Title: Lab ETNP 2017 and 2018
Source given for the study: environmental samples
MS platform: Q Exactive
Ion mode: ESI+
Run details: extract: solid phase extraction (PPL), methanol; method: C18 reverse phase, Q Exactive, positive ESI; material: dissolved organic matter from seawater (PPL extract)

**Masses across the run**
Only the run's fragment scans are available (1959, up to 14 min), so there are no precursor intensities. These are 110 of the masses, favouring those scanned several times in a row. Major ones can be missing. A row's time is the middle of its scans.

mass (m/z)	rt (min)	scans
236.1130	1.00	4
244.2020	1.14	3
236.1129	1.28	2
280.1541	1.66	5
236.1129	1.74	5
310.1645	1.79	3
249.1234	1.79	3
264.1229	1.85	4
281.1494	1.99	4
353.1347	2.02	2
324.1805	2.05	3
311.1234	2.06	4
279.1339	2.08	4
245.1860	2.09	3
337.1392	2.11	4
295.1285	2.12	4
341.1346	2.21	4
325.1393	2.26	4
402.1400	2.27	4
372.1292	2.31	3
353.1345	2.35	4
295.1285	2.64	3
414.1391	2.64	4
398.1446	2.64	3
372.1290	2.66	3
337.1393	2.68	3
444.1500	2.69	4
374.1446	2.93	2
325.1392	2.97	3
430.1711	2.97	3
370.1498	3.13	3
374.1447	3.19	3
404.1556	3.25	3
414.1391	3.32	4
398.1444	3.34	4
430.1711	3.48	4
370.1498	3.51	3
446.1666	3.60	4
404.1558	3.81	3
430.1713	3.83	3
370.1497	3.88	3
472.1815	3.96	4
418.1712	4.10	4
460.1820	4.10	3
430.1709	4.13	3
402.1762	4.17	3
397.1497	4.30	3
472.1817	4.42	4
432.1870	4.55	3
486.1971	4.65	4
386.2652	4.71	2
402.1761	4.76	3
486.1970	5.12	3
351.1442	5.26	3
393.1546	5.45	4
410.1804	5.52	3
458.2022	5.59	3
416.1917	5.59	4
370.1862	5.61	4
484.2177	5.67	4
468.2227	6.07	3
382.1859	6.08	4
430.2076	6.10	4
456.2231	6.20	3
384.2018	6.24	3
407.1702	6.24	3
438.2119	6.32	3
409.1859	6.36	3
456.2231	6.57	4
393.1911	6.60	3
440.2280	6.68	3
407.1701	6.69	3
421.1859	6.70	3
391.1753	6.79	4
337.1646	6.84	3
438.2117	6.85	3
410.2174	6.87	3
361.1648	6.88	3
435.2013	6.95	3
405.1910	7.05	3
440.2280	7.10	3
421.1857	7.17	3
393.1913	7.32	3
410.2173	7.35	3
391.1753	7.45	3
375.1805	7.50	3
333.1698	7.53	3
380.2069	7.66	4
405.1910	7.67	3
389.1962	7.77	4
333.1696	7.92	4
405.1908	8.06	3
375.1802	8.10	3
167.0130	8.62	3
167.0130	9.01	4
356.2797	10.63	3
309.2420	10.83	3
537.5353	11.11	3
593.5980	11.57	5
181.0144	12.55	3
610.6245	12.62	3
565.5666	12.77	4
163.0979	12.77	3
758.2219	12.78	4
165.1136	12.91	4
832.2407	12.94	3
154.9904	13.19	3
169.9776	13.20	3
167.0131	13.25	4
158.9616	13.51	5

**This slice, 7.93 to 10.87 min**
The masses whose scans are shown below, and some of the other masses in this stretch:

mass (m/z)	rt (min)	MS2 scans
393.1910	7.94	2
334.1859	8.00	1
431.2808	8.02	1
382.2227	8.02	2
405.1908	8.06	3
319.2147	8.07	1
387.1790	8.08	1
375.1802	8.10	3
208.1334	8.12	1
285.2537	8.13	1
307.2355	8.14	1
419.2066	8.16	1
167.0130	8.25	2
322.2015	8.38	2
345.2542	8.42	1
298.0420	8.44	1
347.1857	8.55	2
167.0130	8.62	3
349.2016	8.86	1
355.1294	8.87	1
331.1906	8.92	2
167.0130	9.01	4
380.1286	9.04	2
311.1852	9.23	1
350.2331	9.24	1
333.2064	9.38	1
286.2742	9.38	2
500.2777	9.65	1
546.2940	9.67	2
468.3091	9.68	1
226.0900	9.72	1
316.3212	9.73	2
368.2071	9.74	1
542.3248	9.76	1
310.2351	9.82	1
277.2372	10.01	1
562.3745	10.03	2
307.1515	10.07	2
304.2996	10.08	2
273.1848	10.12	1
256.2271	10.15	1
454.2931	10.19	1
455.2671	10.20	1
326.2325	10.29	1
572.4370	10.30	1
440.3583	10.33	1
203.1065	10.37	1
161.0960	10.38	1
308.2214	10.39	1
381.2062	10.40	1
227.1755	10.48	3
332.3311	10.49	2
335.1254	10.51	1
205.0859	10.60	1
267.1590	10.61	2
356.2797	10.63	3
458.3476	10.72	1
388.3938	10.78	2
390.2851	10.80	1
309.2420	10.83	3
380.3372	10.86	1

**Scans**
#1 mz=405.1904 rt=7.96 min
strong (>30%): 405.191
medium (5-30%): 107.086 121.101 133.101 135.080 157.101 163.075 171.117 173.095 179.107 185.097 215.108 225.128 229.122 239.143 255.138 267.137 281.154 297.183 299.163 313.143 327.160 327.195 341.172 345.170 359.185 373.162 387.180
Ion C22H29O7+, likely [M+H]+ of C22H28O7; structure open. (p = 0.71).
Peak formulas, by exact mass: 405.191 C22H29O7+ precursor; 387.180 C22H27O6+ (loss of H2O); 359.185 C21H27O5+ (loss of CH2O2); 345.170 C20H25O5+ (loss of C2H4O2); 327.195 C21H27O3+ (loss of CH2O4); 327.160 C20H23O4+ (loss of C2H6O3); 313.143 C19H21O4+ (loss of C3H8O3); 299.163 C19H23O3+; 281.154 C19H21O2+; 267.137 C18H19O2+; 255.138 C17H19O2+; 239.143 C17H19O+; 229.122 C15H17O2+; 225.128 C16H17O+; 215.108 C14H15O2+; 185.097 C13H13O+; 179.107 C11H15O2+; 173.095 C12H13O+; 171.117 C13H15+; 163.075 C10H11O2+; 157.101 C12H13+; 135.080 C9H11O+; 133.101 C10H13+; 121.101 C9H13+; 107.086 C8H11+

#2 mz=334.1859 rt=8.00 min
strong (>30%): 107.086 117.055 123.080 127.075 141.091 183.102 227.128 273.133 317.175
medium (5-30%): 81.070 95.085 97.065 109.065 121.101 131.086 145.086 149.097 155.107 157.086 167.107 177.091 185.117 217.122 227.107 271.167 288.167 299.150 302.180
Ion formula probably C15H28NO7+. (p = 0.58).
Peak formulas, by exact mass: 299.150 C15H23O6+ (loss of H2O + NH3); 273.133 C13H21O6+ (loss of C2H7NO); 227.128 C12H19O4+; 217.122 C14H17O2+; 185.117 C10H17O3+; 183.102 C10H15O3+; 177.091 C11H13O2+; 167.107 C10H15O2+; 157.086 C8H13O3+; 155.107 C9H15O2+; 149.097 C10H13O+; 145.086 C7H13O3+; 141.091 C8H13O2+; 131.086 C10H11+; 127.075 C7H11O2+; 123.080 C8H11O+; 121.101 C9H13+; 117.055 C5H9O3+; 109.065 C7H9O+; 107.086 C8H11+; 97.065 C6H9O+; 95.085 C7H11+; 81.070 C6H9+

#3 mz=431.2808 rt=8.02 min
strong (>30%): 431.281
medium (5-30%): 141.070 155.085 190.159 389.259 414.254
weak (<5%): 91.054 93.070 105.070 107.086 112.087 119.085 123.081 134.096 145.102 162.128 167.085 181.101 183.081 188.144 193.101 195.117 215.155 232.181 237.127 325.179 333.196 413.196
Ion C27H35N4O+, likely [M+H]+ of C27H34N4O; structure open. (p = 0.87). Likely class: Naphthalenes.
Peak formulas, by exact mass: 431.281 C27H35N4O+ precursor; 414.254 C27H32N3O+ (loss of NH3); 389.259 C26H33N2O+ (loss of CH2N2); 333.196 C22H25N2O+ (loss of C5H10N2); 237.127 C17H17O+; 232.181 C14H22N3+; 215.155 C14H19N2+; 195.117 C15H15+; 193.101 C15H13+; 190.159 C13H20N+; 188.144 C13H18N+; 183.081 C13H11O+; 181.101 C14H13+; 167.085 C13H11+; 162.128 C11H16N+; 155.085 C12H11+; 145.102 C11H13+; 141.070 C11H9+; 134.096 C9H12N+; 123.081 C8H11O+; 119.085 C9H11+; 112.087 C5H10N3+; 107.086 C8H11+; 105.070 C8H9+; 93.070 C7H9+; 91.054 C7H7+

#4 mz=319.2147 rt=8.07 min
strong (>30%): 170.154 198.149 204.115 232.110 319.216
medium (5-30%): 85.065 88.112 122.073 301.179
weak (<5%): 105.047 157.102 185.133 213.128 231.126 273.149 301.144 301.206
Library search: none. No confident formula. By mass alone: 170.154 C10H20NO+, 88.112 C5H14N+, 85.065 C5H9O+.

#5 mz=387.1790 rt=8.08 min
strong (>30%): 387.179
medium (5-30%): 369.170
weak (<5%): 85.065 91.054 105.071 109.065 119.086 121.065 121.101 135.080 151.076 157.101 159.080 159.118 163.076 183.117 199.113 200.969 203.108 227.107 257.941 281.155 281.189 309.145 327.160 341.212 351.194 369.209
Comes out with scan 1, and together they fit one molecule, C22H28O7, as [M+H]+ there and [M+H-H2O]+ here. The ion is then C22H27O6+.
Peak formulas, by exact mass: 387.179 C22H27O6+ precursor; 369.170 C22H25O5+ (loss of H2O); 327.160 C20H23O4+ (loss of C2H4O2); 281.189 C20H25O+; 281.155 C19H21O2+; 227.107 C15H15O2+; 203.108 C13H15O2+; 183.117 C14H15+; 163.076 C10H11O2+; 159.080 C11H11O+; 157.101 C12H13+; 151.076 C9H11O2+; 135.080 C9H11O+; 121.101 C9H13+; 121.065 C8H9O+; 119.086 C9H11+; 109.065 C7H9O+; 105.071 C8H9+; 91.054 C7H7+; 85.065 C5H9O+

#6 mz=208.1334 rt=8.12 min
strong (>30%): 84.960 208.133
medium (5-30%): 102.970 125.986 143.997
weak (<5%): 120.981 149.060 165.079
Ion formula probably C12H18NO2+.

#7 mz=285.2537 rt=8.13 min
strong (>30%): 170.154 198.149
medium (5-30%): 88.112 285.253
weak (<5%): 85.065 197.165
[M+H]+ of C16H32N2O2; best candidate, uncertain: N,N'-dipentylhexanediamide, CCCCCNC(=O)CCCCC(=O)NCCCCC. (p = 0.59). Likely class: Fatty Acyls.
Peak formulas, by exact mass: 285.253 C16H33N2O2+ precursor; 198.149 C11H20NO2+ (loss of C5H13N); 197.165 C11H21N2O+ (loss of C5H12O); 170.154 C10H20NO+; 88.112 C5H14N+
Candidates for C16H32N2O2 [M+H]+, with the chance of each: N,N'-dipentylhexanediamide, CCCCCNC(=O)CCCCC(=O)NCCCCC, p=59%; N,N'-bis(3-methylbutyl)hexanediamide, CC(C)CCNC(=O)CCCCC(=O)NCCC(C)C, p=6%; other, p=35%

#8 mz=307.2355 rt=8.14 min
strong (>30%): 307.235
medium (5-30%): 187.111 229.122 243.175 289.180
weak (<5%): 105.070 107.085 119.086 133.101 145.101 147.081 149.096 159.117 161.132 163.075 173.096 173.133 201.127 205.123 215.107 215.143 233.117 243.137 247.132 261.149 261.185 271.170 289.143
Comes out with scan 7, and the two masses fit one molecule, C16H32N2O2, as [M+H]+ there and [M+Na]+ here. So this ion is probably C16H32N2NaO2+.

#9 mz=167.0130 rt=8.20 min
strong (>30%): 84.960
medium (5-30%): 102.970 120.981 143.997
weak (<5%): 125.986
Likely inorganic or metal-containing ion. (p = 0.80)

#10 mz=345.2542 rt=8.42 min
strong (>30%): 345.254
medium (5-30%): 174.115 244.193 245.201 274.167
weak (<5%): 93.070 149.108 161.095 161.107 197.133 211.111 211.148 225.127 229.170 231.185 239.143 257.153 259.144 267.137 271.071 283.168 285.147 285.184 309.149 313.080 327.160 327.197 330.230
Composition C21H33N2O2+; not identified further. This scan alone may not settle the call. (p = 0.95).
Peak formulas, by exact mass: 345.254 C21H33N2O2+ precursor; 330.230 C20H30N2O2+•; 285.184 C19H25O2+ (loss of C2H8N2); 274.167 C16H22N2O2+•; 259.144 C15H19N2O2+ (loss of C6H14); 257.153 C17H21O2+ (loss of C4H12N2); 245.201 C16H25N2+; 244.193 C16H24N2+•; 231.185 C15H23N2+; 229.170 C15H21N2+; 211.148 C16H19+; 197.133 C15H17+; 174.115 C11H14N2+•; 161.107 C10H13N2+; 161.095 C11H13O+; 149.108 C9H13N2+; 93.070 C7H9+

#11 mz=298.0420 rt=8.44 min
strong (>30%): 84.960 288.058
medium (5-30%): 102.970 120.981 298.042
Likely inorganic or metal-containing ion. (p = 0.80)

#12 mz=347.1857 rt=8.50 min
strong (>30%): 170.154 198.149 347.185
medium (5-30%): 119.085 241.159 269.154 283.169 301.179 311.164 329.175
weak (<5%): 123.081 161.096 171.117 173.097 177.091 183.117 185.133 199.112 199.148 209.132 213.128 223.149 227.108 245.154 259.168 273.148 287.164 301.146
Composition C20H27O5+; not identified further. Some main peaks are unassigned, so the spectrum may be mixed.

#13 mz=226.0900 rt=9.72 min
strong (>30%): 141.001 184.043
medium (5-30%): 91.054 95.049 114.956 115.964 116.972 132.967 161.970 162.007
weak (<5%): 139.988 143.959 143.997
Ion formula probably C11H16NO2S+. This spectrum alone may not be enough to confirm it. (p = 0.84).
Peak formulas, by exact mass: 184.043 C8H10NO2S+ (loss of C3H6); 141.001 C6H5O2S+ (loss of C5H11N); 95.049 C6H7O+; 91.054 C7H7+
Candidates for C11H15NO2S [M+H]+, with the chance of each: N-pent-4-en-2-ylbenzenesulfonamide, C=CCC(C)NS(=O)(=O)c1ccccc1, p=14%; other, p=86%

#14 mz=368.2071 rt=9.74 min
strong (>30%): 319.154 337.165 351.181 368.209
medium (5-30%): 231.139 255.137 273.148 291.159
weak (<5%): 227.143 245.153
Ion C19H30NO6+, likely [M+NH4]+ of C19H26O6; structure open. (p = 0.98).
Peak formulas, by exact mass: 368.209 C19H30NO6+ precursor; 351.181 C19H27O6+ (loss of NH3); 337.165 C18H25O6+ (loss of CH5N); 319.154 C18H23O5+; 291.159 C17H23O4+ (loss of C2H7NO2); 273.148 C17H21O3+; 255.137 C17H19O2+; 245.153 C16H21O2+; 231.139 C15H19O2+; 227.143 C16H19O+

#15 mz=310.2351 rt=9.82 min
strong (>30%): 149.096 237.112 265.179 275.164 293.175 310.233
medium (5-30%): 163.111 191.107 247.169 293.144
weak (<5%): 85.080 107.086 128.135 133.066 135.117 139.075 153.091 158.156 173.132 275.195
Ion formula probably C16H33NNaO3+. This ion alone may not settle the call. Some main peaks are unassigned, so the spectrum may be mixed.

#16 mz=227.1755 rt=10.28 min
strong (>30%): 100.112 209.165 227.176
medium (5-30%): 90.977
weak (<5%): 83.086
Composition C12H23N2O2+; not identified further. (p = 1.00).
Peak formulas, by exact mass: 227.176 C12H23N2O2+ precursor; 209.165 C12H21N2O+ (loss of H2O); 100.112 C6H14N+; 83.086 C6H11+

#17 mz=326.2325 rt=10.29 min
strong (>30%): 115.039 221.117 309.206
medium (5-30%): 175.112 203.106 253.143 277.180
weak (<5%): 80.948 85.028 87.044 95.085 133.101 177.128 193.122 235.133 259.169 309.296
Ion formula probably C18H32NO4+. (p = 0.82).
Peak formulas, by exact mass: 309.206 C18H29O4+ (loss of NH3); 277.180 C17H25O3+; 253.143 C14H21O4+ (loss of C4H11N); 193.122 C12H17O2+; 177.128 C12H17O+; 175.112 C12H15O+; 115.039 C5H7O3+; 87.044 C4H7O2+; 85.028 C4H5O2+

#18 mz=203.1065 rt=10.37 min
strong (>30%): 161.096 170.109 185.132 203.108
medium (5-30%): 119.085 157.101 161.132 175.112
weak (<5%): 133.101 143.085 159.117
Composition C13H15O2+; not identified further.

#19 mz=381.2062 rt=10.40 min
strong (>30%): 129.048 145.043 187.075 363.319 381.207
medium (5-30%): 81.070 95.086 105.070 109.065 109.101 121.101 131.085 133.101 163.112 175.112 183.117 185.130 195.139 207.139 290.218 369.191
Composition C24H29O4+; not identified further. This scan alone may not settle the call. (p = 0.95).
Peak formulas, by exact mass: 381.207 C24H29O4+ precursor; 207.139 C13H19O2+; 195.139 C12H19O2+; 187.075 C12H11O2+; 183.117 C14H15+; 175.112 C12H15O+; 163.112 C11H15O+; 133.101 C10H13+; 131.085 C10H11+; 121.101 C9H13+; 109.101 C8H13+; 109.065 C7H9O+; 105.070 C8H9+; 95.086 C7H11+; 81.070 C6H9+

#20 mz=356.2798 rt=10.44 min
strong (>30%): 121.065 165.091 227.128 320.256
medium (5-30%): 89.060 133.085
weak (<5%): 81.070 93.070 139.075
Composition C20H38NO4+; not identified further. (p = 1.00).
Peak formulas, by exact mass: 227.128 C12H19O4+; 165.091 C10H13O2+; 139.075 C8H11O2+; 121.065 C8H9O+

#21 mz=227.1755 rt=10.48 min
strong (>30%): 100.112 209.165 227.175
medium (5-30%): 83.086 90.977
Composition C12H23N2O2+; not identified further. (p = 1.00).
Peak formulas, by exact mass: 227.175 C12H23N2O2+ precursor; 209.165 C12H21N2O+ (loss of H2O); 100.112 C6H14N+; 83.086 C6H11+

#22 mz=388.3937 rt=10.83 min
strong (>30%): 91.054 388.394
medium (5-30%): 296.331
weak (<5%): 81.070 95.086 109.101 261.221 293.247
N-Benzyldimethylstearyl ammonium, CCCCCCCCCCCCCCCCCC[N+](C)(C)Cc1ccccc1 or a close isomer (C27H50N, [M]+). (p = 0.94).
Peak formulas, by exact mass: 388.394 C27H50N+ precursor; 296.331 C20H42N+ (loss of C7H8); 95.086 C7H11+; 91.054 C7H7+; 81.070 C6H9+

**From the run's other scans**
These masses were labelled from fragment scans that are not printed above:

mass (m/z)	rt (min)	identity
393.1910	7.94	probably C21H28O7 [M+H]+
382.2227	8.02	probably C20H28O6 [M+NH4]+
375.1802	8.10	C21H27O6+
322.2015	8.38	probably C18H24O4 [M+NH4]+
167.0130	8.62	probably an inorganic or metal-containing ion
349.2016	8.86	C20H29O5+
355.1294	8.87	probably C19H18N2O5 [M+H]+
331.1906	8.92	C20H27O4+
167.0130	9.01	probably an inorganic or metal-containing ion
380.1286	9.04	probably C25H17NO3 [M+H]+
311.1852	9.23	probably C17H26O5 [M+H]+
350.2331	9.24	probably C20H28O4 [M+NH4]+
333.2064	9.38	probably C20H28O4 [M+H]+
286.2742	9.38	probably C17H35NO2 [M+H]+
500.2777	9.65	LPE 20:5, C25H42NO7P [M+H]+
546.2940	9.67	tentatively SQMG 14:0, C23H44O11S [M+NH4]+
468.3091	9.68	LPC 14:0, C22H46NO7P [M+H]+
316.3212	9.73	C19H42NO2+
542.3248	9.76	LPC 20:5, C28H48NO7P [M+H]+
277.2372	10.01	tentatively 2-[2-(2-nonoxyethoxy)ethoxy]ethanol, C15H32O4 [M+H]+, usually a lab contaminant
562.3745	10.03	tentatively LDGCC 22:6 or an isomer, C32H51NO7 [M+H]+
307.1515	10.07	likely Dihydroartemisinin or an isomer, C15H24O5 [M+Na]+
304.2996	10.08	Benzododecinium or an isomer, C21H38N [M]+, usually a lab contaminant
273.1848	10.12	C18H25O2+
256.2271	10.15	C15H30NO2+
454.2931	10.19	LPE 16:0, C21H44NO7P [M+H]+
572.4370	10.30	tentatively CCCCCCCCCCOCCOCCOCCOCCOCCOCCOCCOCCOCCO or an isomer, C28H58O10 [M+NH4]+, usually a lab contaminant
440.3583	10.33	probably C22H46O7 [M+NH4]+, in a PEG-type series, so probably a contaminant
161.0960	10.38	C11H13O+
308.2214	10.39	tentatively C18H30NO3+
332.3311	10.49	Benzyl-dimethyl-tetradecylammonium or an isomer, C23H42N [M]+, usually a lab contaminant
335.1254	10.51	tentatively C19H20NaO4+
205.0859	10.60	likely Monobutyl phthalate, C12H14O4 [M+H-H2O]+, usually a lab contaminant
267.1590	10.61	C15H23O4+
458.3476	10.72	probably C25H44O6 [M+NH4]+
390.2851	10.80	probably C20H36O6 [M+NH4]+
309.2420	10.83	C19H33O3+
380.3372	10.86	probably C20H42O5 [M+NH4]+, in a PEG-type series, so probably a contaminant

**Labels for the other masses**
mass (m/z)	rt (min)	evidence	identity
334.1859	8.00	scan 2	tentatively C15H28NO7+
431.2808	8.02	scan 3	probably C27H34N4O [M+H]+
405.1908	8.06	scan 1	probably C22H28O7 [M+H]+
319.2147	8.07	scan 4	not assigned
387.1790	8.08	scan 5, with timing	probably [M+H-H2O]+ of the molecule that gives 405.1908 (C22H28O7)
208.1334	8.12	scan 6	tentatively C12H18NO2+
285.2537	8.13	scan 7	tentatively N,N'-dipentylhexanediamide, C16H32N2O2 [M+H]+, usually a lab contaminant
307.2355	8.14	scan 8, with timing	probably [M+Na]+ of the molecule that gives 285.2537 (tentatively N,N'-dipentylhexanediamide), usually a lab contaminant
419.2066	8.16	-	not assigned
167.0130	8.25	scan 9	probably an inorganic or metal-containing ion
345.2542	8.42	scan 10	probably C21H33N2O2+
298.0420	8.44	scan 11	probably an inorganic or metal-containing ion
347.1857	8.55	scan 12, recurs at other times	probably C20H27O5+ (the spectrum may be mixed) (perhaps background, or a peak's tail)
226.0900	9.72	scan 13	tentatively C11H16NO2S+
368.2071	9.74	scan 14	probably C19H26O6 [M+NH4]+
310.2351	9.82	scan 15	tentatively C16H33NNaO3+ (the spectrum may be mixed)
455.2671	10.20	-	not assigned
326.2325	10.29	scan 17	tentatively C18H32NO4+
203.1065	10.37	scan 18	probably C13H15O2+
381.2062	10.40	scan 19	probably C24H29O4+
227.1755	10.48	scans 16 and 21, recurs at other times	C12H23N2O2+ (perhaps background, or a peak's tail)
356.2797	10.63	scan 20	C20H38NO4+
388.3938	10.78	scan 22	N-Benzyldimethylstearyl ammonium or an isomer, C27H50N [M]+, usually a lab contaminant

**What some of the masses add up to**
- At 8.06 min, 2 masses probably come from one molecule, C22H28O7: 405.1908 [M+H]+ and 387.1790 [M+H-H2O]+.
- At 8.13 min, 2 masses probably come from one molecule, tentatively N,N'-dipentylhexanediamide (C16H32N2O2), usually a lab contaminant: 285.2537 [M+H]+ and 307.2355 [M+Na]+.